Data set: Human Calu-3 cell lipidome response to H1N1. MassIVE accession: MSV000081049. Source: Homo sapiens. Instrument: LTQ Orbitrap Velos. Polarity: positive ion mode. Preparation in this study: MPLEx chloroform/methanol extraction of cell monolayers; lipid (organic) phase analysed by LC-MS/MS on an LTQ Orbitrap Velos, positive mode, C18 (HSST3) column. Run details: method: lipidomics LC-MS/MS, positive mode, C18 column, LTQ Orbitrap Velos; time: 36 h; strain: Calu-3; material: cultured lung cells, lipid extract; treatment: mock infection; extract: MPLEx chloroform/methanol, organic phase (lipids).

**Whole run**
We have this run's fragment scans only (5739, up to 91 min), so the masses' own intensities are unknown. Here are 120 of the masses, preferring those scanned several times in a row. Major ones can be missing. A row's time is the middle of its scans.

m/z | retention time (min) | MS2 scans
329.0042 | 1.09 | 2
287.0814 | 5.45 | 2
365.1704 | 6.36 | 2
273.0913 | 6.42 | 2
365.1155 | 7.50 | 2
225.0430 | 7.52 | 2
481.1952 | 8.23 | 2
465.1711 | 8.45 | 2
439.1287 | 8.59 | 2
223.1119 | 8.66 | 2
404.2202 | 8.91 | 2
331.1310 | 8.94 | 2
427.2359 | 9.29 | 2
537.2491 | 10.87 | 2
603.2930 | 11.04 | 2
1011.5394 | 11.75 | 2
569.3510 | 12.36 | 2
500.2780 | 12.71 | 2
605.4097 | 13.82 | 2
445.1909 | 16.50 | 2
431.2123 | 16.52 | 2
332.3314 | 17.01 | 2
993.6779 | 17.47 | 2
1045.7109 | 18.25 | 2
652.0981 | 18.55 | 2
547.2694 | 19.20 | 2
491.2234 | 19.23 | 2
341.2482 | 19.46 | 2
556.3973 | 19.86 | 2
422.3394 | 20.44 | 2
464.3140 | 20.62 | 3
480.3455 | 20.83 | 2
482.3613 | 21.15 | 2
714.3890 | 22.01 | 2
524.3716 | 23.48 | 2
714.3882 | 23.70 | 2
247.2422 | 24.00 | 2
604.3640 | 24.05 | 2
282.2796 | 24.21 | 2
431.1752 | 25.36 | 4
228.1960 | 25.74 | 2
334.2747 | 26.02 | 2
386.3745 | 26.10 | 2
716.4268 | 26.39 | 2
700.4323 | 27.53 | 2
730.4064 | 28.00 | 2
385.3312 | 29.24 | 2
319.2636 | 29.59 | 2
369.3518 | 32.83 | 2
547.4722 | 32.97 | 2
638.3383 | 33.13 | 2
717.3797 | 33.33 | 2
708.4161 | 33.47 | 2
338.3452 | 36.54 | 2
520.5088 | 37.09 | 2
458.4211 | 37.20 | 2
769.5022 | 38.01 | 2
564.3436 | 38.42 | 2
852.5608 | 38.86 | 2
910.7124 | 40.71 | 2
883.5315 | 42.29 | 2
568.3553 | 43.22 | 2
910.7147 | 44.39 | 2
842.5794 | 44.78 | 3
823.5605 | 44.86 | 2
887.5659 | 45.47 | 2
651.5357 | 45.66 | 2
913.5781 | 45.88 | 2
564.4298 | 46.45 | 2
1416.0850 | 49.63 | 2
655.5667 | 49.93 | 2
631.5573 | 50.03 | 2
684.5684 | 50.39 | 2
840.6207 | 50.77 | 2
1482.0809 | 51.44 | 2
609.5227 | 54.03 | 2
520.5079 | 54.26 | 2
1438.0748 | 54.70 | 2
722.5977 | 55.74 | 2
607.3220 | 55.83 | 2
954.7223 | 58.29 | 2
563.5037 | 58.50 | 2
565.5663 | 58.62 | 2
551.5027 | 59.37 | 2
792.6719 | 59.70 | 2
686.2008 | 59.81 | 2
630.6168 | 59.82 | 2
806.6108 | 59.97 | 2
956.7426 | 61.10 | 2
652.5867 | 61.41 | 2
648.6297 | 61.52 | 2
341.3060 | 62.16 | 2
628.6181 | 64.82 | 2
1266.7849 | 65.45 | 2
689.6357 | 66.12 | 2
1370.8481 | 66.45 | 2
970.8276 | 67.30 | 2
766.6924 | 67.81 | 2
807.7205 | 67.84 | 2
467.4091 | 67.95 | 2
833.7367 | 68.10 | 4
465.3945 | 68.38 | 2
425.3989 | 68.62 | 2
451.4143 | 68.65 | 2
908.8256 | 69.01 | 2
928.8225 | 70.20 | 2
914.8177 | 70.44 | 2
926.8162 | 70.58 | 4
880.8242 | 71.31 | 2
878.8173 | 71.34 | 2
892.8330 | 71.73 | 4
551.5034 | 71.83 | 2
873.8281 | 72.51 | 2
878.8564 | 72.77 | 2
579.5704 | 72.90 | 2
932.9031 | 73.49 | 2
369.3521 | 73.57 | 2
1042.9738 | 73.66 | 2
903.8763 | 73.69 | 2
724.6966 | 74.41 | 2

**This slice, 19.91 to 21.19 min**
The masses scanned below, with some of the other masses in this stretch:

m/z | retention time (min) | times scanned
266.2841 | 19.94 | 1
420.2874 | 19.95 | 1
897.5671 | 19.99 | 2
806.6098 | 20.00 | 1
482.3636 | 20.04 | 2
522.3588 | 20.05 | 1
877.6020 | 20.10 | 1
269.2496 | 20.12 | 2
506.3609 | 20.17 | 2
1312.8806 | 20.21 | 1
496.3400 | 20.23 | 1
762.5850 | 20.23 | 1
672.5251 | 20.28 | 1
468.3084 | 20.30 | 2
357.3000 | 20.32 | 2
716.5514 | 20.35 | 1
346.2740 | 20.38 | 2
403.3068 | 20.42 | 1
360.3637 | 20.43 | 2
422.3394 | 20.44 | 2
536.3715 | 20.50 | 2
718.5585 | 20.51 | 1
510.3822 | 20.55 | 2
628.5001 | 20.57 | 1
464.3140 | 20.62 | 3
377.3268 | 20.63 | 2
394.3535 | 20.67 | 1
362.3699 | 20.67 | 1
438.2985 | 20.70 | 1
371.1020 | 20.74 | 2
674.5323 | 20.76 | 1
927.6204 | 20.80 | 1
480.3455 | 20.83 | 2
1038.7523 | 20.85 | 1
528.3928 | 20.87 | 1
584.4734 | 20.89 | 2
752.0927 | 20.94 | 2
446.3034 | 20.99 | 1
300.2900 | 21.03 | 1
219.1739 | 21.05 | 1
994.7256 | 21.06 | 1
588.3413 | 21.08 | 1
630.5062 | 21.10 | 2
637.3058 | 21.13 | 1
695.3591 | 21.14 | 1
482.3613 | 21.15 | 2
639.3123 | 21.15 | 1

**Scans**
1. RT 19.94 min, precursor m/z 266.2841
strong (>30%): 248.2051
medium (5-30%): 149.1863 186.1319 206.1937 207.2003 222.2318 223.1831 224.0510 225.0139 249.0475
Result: Best ion formula, uncertain: C18H36N+. May be an in-source fragment.

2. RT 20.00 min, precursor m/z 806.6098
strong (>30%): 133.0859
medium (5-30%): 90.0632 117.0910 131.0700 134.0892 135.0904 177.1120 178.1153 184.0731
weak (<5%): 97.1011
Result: Fragments with one fitting formula: 133.0859 C6H13O3+, 131.0700 C6H11O3+, 117.0910 C6H13O2+. Often a marker: 133.0859 (polyethylene glycol unit); isomers are possible. Formula: undetermined. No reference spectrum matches.

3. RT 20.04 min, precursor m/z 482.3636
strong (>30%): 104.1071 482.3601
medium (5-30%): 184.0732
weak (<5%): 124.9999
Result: Probably LPC O-16:0, C24H52NO6P, as [M+H]+.

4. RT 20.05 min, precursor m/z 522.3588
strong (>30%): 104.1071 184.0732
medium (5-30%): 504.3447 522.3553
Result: Ion formula C26H53NO7P+; adduct and structure open.

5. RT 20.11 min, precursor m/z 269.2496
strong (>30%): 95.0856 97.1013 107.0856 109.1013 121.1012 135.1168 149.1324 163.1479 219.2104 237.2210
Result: Fragments with one fitting formula: 109.1013 C8H13+, 97.1013 C7H13+, 95.0856 C7H11+. Formula: undetermined. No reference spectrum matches.

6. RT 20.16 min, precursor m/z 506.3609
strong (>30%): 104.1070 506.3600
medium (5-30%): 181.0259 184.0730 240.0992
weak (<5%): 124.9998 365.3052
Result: Ion C26H53NO6P+, likely [M+H]+ of C26H52NO6P; structure open.

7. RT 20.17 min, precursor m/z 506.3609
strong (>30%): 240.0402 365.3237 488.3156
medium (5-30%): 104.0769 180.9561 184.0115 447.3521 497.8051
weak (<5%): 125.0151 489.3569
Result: Ion formula C26H53NO6P+; adduct and structure open. A better scan would help confirm this.

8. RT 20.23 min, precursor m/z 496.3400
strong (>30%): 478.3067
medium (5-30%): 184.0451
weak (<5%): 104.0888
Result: Ion formula C24H51NO7P+; adduct and structure open. A better scan would help confirm this.

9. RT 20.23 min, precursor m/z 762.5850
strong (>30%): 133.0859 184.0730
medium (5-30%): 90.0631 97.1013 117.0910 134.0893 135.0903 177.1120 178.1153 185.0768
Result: Fragments with one fitting formula: 133.0859 C6H13O3+, 117.0910 C6H13O2+, 97.1013 C7H13+. Often a marker: 133.0859 (polyethylene glycol unit); isomers are possible. Formula: undetermined. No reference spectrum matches.

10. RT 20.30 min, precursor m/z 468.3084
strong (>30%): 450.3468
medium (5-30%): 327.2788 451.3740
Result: Best ion formula, uncertain: C22H47NO7P+. Some main peaks are unassigned, so the spectrum may be mixed.

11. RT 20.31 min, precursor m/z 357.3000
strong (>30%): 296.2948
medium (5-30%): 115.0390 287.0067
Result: Best ion formula, uncertain: C21H41O4+. A better scan would help confirm this.

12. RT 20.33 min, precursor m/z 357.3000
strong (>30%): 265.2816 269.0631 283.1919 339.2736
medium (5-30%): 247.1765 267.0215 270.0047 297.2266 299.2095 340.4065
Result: Best ion formula, uncertain: C21H41O4+. A better scan would help confirm this. Some main peaks are unassigned, so the spectrum may be mixed.

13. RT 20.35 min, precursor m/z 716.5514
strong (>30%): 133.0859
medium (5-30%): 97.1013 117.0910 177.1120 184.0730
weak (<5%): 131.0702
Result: [M+NH4]+ of C36H74O12; a weak lead is CCCCCCCCCCCCCCOCCOCCOCCOCCOCCOCCOCCOCCOCCOCCOCCO or something close to it. Class: Organooxygen compounds.

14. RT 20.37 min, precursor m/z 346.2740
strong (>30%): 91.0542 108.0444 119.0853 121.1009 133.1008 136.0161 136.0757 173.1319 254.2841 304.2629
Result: Ion formula C22H36NO2+; adduct and structure open.
Structure candidates for C22H35NO2 [M+H]+, most likely first: N-(4-acetylphenyl)tetradecanamide, CCCCCCCCCCCCCC(=O)Nc1ccc(C(C)=O)cc1: 0.06; none of these: 0.94

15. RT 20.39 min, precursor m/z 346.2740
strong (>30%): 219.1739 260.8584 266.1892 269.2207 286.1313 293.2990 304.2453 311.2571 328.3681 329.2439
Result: Best ion formula, uncertain: C22H36NO2+. Some main peaks are unassigned, so the spectrum may be mixed.

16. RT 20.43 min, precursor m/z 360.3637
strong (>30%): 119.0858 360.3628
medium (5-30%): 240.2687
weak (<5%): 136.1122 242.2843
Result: [M]+ of C25H46N; a weak lead is (4-ethylphenyl)methyl-dimethyl-tetradecylazanium, CCCCCCCCCCCCCC[N+](C)(C)Cc1ccc(CC)cc1 or something close to it.
Structure candidates for C25H46N [M]+, most likely first: (4-ethylphenyl)methyl-dimethyl-tetradecylazanium, CCCCCCCCCCCCCC[N+](C)(C)Cc1ccc(CC)cc1: 0.37; none of these: 0.63

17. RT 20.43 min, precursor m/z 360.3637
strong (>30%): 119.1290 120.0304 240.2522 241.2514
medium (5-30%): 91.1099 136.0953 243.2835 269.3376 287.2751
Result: Ion formula C25H46N+; adduct and structure open. A better scan would help confirm this. Some main peaks are unassigned, so the spectrum may be mixed.

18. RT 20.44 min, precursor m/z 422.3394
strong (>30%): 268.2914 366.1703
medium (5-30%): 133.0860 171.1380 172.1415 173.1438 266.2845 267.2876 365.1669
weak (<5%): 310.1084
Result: Fragments with one fitting formula: 171.1380 C10H19O2+, 133.0860 C6H13O3+. Formula: undetermined. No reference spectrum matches.

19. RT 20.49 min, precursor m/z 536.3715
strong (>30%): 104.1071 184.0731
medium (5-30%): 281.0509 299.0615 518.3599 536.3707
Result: Fragments are those of a lysophosphatidylcholine. Mass fits LPC 19:1, C27H54NO7P, as [M+H]+.

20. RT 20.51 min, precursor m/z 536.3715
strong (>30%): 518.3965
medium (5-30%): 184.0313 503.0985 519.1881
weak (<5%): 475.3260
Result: Ion formula C27H55NO7P+; adduct and structure open. A better scan would help confirm this. Some main peaks are unassigned, so the spectrum may be mixed.

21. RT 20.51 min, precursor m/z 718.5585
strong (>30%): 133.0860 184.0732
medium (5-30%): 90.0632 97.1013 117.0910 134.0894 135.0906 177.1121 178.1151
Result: Fragments with one fitting formula: 133.0860 C6H13O3+, 117.0910 C6H13O2+, 97.1013 C7H13+. Often a marker: 133.0860 (polyethylene glycol unit); isomers are possible. Formula: undetermined. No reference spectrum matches.

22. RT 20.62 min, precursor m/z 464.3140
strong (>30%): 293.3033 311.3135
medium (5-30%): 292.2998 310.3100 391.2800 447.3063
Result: Ion formula C23H47NO6P+; adduct and structure open.

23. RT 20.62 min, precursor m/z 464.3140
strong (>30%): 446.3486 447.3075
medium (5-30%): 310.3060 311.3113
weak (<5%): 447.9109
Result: Ion formula C23H47NO6P+; adduct and structure open. A better scan would help confirm this.

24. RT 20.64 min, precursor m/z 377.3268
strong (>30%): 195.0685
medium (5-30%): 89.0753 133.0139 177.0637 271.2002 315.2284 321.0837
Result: Ion formula C21H45O5+; adduct and structure open. A better scan would help confirm this. Some main peaks are unassigned, so the spectrum may be mixed.

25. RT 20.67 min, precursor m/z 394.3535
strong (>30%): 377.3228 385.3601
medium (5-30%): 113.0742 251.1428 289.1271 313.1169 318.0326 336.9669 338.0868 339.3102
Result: Best ion formula, uncertain: C21H48NO5+. This ion alone may not settle the call. Some main peaks are unassigned, so the spectrum may be mixed.

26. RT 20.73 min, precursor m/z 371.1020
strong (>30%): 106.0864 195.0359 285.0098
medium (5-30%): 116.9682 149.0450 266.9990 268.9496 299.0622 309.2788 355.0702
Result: Reads as siloxane background ion.

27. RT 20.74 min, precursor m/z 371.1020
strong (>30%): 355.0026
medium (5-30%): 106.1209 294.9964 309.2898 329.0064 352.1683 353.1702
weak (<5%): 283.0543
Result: Reads as siloxane background ion. A better scan would help confirm this.

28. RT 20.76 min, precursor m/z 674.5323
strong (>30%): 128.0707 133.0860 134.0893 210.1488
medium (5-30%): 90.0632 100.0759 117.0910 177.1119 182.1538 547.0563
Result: Best ion formula, uncertain: C34H74NO11+. The selected precursor is its M+2 isotope peak.

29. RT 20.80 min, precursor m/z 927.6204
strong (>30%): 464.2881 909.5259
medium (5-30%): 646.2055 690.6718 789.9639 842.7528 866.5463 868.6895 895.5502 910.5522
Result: Probably LPE O-18:2, C23H46NO6P, as [2M+H]+. This ion alone may not settle the call.

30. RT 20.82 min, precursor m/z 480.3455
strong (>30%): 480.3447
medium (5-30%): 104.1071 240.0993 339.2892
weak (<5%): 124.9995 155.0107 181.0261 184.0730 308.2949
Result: Ion C24H51NO6P+, likely [M+H]+ of C24H50NO6P; structure open. Class: Glycerophospholipids.

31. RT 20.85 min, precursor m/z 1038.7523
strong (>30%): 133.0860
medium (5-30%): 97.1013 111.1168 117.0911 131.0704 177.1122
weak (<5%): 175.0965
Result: Fragments with one fitting formula: 133.0860 C6H13O3+, 131.0704 C6H11O3+, 117.0911 C6H13O2+, 111.1168 C8H15+, 97.1013 C7H13+. Often a marker: 133.0860 (polyethylene glycol unit); isomers are possible. Formula: undetermined. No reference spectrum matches.

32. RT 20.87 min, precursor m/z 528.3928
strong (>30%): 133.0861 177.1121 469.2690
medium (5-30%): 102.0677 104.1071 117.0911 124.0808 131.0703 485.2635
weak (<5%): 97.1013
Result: Fragments with one fitting formula: 133.0861 C6H13O3+, 131.0703 C6H11O3+, 117.0911 C6H13O2+, 104.1071 C5H14NO+. Often a marker: 133.0861 (polyethylene glycol unit), 104.1071 (choline); isomers are possible. Formula: undetermined. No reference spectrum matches.

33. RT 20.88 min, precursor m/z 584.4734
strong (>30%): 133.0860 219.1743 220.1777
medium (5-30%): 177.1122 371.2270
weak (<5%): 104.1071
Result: Ion C30H66NO9+, likely [M+NH4]+ of C30H62O9; structure open. Class: Organooxygen compounds.
Structure candidates for C30H62O9 [M+NH4]+, most likely first: CCCCCCCCCCCCCCOCCOCCOCCOCCOCCOCCOCCOCCO: 0.50; none of these: 0.50

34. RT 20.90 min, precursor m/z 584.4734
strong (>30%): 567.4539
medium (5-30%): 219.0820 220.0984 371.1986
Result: Best ion formula, uncertain: C30H66NO9+. A better scan would help confirm this.

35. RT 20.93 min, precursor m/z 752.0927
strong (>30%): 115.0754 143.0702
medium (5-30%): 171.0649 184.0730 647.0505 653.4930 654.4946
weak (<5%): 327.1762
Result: Fragments with one fitting formula: 143.0702 C7H11O3+, 115.0754 C6H11O2+. Formula: undetermined. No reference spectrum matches.

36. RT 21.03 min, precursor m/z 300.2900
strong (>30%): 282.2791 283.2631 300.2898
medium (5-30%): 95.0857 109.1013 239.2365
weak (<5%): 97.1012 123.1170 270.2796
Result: Losses from the precursor: NH3 to 283.2631, H2O to 282.2791. [M+H]+ of C18H37NO2; a weak lead is Palmitoylethanolamide, CCCCCCCCCCCCCCCC(=O)NCCO or something close to it. Class: Organonitrogen compounds.

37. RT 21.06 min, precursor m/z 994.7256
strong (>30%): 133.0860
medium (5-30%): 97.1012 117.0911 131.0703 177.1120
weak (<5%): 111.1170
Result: Fragments with one fitting formula: 133.0860 C6H13O3+, 131.0703 C6H11O3+, 117.0911 C6H13O2+, 97.1012 C7H13+. Often a marker: 133.0860 (polyethylene glycol unit); isomers are possible. Formula: undetermined. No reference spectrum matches.

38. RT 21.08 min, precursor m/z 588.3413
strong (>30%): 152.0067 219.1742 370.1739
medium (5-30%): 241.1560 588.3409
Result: [M+Na]+ of C33H47N3O5, probably CC(C)(C)c1cc(Cn2c(=O)[nH]c(=O)n(Cc3cc(C(C)(C)C)c(O)c(C(C)(C)C)c3)c2=O)cc(C(C)(C)C)c1O. Class: Benzene and substituted derivatives.
Structure candidates for C33H47N3O5 [M+Na]+, most likely first: CC(C)(C)c1cc(Cn2c(=O)[nH]c(=O)n(Cc3cc(C(C)(C)C)c(O)c(C(C)(C)C)c3)c2=O)cc(C(C)(C)C)c1O: 0.75; none of these: 0.25

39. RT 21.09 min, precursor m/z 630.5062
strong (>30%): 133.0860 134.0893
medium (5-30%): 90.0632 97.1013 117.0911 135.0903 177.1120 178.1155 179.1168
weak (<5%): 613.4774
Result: Fragments with one fitting formula: 133.0860 C6H13O3+, 117.0911 C6H13O2+, 97.1013 C7H13+. Often a marker: 133.0860 (polyethylene glycol unit); isomers are possible. Formula: undetermined. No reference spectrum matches.

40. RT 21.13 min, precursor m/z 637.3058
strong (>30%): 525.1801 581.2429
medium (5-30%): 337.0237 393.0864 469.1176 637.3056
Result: Losses from the precursor: C4H8 to 581.2429. Formula candidates: C27H50NaO15+, score 0.44. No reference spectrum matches.

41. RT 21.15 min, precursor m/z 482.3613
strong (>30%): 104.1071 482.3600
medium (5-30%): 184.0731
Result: Probably LPC O-16:0, C24H52NO6P, as [M+H]+.

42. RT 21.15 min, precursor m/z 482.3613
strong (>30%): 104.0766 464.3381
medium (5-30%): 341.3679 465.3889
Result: Ion formula C24H53NO6P+; adduct and structure open. A better scan would help confirm this. Some main peaks are unassigned, so the spectrum may be mixed.

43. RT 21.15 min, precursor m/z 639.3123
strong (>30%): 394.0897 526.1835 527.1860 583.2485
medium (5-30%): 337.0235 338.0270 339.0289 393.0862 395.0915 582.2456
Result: Losses from the precursor: C4H8 to 583.2485. Formula: undetermined. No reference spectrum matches.

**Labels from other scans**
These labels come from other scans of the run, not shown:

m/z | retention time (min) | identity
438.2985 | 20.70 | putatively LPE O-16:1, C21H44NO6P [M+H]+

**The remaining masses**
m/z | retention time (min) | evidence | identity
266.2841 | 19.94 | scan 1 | tentatively C18H36N+
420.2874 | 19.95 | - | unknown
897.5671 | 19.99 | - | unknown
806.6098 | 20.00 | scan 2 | unknown
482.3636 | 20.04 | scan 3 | likely LPC O-16:0, C24H52NO6P [M+H]+
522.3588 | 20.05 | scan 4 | C26H53NO7P+
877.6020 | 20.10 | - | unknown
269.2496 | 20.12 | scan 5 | unknown
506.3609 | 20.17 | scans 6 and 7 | probably C26H52NO6P [M+H]+
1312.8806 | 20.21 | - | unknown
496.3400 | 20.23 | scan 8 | probably C24H51NO7P+
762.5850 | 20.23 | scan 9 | unknown
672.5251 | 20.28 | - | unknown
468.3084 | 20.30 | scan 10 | tentatively C22H47NO7P+ (the spectrum may be mixed)
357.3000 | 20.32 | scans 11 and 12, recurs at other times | tentatively C21H41O4+ (perhaps background, or a peak's tail)
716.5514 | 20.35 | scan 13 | tentatively CCCCCCCCCCCCCCOCCOCCOCCOCCOCCOCCOCCOCCOCCOCCOCCO or an isomer, C36H74O12 [M+NH4]+, usually a lab contaminant
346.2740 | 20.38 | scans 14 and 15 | C22H36NO2+
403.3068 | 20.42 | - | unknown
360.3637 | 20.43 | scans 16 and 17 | tentatively (4-ethylphenyl)methyl-dimethyl-tetradecylazanium or an isomer, C25H46N [M]+, usually a lab contaminant
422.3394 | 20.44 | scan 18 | unknown
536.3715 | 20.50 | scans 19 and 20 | LPC 19:1, C27H54NO7P [M+H]+
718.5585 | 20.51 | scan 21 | unknown
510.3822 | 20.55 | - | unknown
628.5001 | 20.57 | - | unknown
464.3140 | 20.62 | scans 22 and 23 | probably C23H47NO6P+
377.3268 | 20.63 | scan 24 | probably C21H45O5+ (the spectrum may be mixed)
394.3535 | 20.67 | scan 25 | tentatively C21H48NO5+ (the spectrum may be mixed)
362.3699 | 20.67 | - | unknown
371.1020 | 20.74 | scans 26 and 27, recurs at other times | probably a siloxane background ion (perhaps background, or a peak's tail)
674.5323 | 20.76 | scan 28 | perhaps an isotope peak of C34H74NO11+
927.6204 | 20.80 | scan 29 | likely LPE O-18:2, C23H46NO6P [2M+H]+
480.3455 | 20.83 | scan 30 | probably C24H50NO6P [M+H]+
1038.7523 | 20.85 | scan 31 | unknown
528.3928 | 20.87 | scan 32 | unknown
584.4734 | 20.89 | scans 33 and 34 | probably C30H62O9 [M+NH4]+
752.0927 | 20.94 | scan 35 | unknown
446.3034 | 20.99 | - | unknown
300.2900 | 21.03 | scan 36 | tentatively Palmitoylethanolamide or an isomer, C18H37NO2 [M+H]+
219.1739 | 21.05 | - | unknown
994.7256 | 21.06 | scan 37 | unknown
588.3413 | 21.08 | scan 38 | likely CC(C)(C)c1cc(Cn2c(=O)[nH]c(=O)n(Cc3cc(C(C)(C)C)c(O)c(C(C)(C)C)c3)c2=O)cc(C(C)(C)C)c1O, C33H47N3O5 [M+Na]+, usually a lab contaminant
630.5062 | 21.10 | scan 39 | unknown
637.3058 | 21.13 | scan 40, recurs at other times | unknown (perhaps background, or a peak's tail)
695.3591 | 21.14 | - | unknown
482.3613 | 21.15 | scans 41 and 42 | likely LPC O-16:0, C24H52NO6P [M+H]+
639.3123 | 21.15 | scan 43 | unknown